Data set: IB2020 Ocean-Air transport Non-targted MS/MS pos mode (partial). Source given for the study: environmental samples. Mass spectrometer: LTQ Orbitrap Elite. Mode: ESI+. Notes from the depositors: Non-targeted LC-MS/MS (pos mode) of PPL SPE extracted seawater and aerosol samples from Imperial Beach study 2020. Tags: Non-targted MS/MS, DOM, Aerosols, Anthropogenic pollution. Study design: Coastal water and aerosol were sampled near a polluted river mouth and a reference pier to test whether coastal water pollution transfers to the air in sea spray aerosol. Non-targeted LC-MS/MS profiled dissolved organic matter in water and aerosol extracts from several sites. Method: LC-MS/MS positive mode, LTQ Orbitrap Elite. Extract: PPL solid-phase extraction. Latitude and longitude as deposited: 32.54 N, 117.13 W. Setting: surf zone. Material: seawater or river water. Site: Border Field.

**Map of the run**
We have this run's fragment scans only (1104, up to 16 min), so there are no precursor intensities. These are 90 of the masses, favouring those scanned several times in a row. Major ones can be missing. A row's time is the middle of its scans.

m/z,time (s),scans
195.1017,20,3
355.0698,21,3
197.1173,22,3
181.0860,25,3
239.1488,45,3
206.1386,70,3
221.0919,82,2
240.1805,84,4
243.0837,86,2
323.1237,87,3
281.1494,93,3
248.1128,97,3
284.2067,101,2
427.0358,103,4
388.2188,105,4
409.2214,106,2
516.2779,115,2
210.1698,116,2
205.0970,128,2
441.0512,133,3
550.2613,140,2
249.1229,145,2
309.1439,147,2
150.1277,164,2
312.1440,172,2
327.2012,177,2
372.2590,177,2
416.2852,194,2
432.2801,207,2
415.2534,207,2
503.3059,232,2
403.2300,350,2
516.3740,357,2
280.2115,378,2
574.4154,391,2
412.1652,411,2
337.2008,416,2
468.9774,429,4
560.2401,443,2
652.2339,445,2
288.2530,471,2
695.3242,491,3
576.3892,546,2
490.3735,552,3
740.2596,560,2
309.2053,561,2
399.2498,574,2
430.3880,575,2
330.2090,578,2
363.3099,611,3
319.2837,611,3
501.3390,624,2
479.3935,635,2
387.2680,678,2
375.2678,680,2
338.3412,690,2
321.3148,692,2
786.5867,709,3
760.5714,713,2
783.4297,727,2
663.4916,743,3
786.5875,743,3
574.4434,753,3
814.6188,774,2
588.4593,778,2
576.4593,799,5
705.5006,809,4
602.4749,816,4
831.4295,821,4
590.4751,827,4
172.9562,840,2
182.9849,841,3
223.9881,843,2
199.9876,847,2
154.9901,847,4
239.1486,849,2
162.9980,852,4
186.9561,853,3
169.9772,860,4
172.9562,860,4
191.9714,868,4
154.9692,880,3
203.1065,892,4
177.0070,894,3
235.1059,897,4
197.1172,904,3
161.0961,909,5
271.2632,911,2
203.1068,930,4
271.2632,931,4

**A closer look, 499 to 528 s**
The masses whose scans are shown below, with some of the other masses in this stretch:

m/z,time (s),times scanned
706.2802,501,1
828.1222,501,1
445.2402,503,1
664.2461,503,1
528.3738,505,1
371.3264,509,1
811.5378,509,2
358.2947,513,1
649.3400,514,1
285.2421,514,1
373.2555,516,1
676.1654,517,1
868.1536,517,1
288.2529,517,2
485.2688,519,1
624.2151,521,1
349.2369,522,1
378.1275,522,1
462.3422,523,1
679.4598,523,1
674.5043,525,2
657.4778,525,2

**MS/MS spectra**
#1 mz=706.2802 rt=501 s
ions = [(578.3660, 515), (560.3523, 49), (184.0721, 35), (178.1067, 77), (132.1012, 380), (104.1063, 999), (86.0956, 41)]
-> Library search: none. Formula: undetermined. Fragments with one fitting formula: 132.1012 C6H14NO2+, 104.1063 C5H14NO+.

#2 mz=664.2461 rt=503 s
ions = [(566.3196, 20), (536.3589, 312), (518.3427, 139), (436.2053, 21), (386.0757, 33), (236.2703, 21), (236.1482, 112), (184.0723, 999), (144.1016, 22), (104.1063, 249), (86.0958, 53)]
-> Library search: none. Formula: undetermined. Fragments with one fitting formula: 104.1063 C5H14NO+, 86.0958 C5H12N+.

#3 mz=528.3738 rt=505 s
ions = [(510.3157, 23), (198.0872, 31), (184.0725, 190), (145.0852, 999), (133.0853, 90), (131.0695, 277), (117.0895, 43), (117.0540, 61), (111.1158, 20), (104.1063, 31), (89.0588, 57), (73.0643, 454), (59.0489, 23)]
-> Ion C25H54NO10+, likely [M+NH4]+ of C25H50O10; structure open. A better scan would help confirm this.

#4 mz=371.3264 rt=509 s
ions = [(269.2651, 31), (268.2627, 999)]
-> The ion is C21H43N2O3+.

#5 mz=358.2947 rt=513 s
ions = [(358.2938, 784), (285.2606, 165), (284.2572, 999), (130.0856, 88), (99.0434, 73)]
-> Tentative composition C20H40NO4+.

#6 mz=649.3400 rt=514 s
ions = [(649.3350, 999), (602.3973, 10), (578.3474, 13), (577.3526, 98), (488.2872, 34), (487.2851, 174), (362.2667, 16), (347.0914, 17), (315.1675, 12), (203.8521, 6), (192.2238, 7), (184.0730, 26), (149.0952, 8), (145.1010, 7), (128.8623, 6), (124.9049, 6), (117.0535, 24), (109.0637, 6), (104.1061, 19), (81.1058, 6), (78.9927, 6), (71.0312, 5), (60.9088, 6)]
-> Ion C29H54NaO14+, likely [M+Na]+ of C29H54O14; structure open. Likely class: Glycerolipids.

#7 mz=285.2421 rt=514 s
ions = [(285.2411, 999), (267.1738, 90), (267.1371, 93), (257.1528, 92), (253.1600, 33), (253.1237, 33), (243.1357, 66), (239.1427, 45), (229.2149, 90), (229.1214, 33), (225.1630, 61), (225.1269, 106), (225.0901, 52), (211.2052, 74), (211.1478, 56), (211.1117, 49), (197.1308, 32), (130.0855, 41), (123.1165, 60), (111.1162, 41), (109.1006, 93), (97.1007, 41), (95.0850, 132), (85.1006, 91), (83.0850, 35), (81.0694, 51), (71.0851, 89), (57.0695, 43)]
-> The ion is C17H33O3+.

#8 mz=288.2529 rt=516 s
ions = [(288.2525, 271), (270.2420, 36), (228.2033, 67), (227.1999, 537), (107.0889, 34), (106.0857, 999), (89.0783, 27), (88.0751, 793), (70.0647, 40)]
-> Lauryl diethanolamide, C16H33NO3, [M+H]+, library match (level 2). SMILES CCCCCCCCCCCC(=O)N(CCO)CCO Chain isomers are possible. Belongs to Lipids and lipid-like molecules > Fatty Acyls.

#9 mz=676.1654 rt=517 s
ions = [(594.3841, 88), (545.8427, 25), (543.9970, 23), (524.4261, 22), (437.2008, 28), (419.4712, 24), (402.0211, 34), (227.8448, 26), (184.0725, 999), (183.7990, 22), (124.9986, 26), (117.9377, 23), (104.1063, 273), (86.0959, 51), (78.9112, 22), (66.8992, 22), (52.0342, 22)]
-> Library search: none. Ranked ion formulas (unconfirmed): C34H30NO14+ 0.41; C32H32ClN3NaO10+ 0.09. Fragments with one fitting formula: 104.1063 C5H14NO+, 86.0959 C5H12N+.

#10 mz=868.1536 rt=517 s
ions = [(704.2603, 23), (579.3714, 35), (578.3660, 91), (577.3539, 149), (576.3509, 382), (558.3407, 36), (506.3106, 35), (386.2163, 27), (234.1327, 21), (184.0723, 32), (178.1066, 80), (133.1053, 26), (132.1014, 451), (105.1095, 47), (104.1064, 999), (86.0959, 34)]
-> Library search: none. Formula: undetermined. Fragments with one fitting formula: 132.1014 C6H14NO2+, 104.1064 C5H14NO+.

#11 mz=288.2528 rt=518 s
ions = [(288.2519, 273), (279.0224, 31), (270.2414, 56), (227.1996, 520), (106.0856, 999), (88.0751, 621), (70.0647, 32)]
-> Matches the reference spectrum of Lauryl diethanolamide. Formula C16H33NO3, ion [M+H]+, structure CCCCCCCCCCCC(=O)N(CCO)CCO. Chain isomers are possible. Compound class: Fatty Acyls.

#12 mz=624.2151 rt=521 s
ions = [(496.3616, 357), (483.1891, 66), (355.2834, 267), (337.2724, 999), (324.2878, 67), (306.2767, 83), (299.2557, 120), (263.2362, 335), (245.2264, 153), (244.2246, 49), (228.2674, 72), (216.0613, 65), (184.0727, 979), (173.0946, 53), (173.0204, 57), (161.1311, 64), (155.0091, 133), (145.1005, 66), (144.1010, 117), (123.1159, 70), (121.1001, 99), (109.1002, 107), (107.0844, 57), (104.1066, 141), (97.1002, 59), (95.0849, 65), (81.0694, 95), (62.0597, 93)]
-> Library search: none. Formula: undetermined. Fragments with one fitting formula: 144.1010 C7H14NO2+, 121.1001 C9H13+, 109.1002 C8H13+, 104.1066 C5H14NO+, 81.0694 C6H9+.

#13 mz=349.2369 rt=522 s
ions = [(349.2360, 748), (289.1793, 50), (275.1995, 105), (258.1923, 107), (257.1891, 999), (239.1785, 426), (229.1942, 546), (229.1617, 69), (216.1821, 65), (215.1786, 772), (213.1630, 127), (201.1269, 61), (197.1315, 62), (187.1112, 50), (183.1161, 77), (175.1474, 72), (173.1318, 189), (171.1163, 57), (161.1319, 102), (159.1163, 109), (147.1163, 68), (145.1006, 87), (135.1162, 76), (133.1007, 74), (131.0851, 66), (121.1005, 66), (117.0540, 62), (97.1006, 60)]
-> Ion C21H33O4+, likely [M+H]+ of C21H32O4; structure open.

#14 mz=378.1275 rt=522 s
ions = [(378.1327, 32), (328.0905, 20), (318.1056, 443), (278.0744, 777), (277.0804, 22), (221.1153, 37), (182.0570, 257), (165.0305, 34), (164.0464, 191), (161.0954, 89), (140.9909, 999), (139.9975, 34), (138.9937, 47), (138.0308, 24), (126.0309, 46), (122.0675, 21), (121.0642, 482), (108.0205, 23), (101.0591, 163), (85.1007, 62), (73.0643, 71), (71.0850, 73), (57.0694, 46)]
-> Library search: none. Formula: undetermined. Losses from the precursor: C2H4O2 to 318.1056. Fragments with one fitting formula: 121.0642 C8H9O+, 101.0591 C5H9O2+, 85.1007 C6H13+, 73.0643 C4H9O+, 71.0850 C5H11+.

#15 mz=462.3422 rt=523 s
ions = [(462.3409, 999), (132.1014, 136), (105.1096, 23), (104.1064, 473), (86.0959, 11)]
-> Tentatively LDGCC 14:0, CCCCCCCCCCCCCC(=O)OCC(O)COC(OCC[N+](C)(C)C)C(=O)[O-] or a related isomer (C24H47NO7, [M+H]+).

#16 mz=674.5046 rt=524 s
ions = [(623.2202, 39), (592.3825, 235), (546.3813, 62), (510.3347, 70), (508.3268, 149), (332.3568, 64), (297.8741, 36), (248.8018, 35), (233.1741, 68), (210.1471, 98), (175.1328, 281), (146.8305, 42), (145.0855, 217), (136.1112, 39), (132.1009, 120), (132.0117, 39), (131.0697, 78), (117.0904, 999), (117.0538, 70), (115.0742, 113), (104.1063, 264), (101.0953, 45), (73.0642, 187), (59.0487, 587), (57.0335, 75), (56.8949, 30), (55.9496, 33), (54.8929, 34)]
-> The ion is C33H72NO12+. Likely class: Organooxygen compounds.

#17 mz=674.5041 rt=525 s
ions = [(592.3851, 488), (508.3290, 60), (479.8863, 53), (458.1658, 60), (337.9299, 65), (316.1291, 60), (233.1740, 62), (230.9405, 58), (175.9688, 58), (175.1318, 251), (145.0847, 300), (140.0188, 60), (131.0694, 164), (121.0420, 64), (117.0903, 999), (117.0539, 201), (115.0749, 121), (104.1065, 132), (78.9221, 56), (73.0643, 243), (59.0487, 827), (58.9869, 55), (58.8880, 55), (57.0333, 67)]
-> Likely PPG (11), CC(O)COC(C)COC(C)COC(C)COC(C)COC(C)COC(C)COC(C)COC(C)COC(C)COC(C)CO (C33H68O12, [M+NH4]+). Likely class: Organooxygen compounds.
Possible structures for C33H68O12 [M+NH4]+ (probability):
- PPG (11), CC(O)COC(C)COC(C)COC(C)COC(C)COC(C)COC(C)COC(C)COC(C)COC(C)COC(C)CO: 77%
- other: 23%

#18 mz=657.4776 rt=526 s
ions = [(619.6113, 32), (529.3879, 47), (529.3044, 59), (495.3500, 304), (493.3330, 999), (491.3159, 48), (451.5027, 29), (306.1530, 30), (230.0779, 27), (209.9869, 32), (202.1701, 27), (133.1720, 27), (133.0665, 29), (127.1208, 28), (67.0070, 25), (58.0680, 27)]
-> Tentative composition C33H69O12+. A better scan would help confirm this. Much of the strong signal is not assigned to this ion.

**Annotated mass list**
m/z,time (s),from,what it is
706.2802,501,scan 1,unknown
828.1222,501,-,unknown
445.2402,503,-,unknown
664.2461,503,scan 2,unknown
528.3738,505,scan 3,probably C25H50O10 [M+NH4]+
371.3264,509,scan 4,C21H43N2O3+
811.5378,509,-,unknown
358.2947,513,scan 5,tentatively C20H40NO4+
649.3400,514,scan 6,probably C29H54O14 [M+Na]+
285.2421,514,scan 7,probably C17H33O3+
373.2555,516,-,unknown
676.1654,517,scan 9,unknown
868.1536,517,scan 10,unknown
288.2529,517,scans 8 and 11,"putatively Lauryl diethanolamide or an isomer, C16H33NO3 [M+H]+, usually a lab contaminant"
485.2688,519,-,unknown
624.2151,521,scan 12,unknown
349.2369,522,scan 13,probably C21H32O4 [M+H]+
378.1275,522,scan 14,unknown
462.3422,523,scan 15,"tentatively LDGCC 14:0 or an isomer, C24H47NO7 [M+H]+"
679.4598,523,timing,"probably [M+Na]+ of the molecule that gives 674.5043 (likely PPG (11)), usually a lab contaminant"
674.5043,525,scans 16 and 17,"likely PPG (11), C33H68O12 [M+NH4]+, usually a lab contaminant"
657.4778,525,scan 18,tentatively C33H69O12+ (the spectrum may be mixed)

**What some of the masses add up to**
- At 525 s, 2 masses probably come from one molecule, likely PPG (11) (C33H68O12), usually a lab contaminant: 674.5043 [M+NH4]+ and 679.4598 [M+Na]+.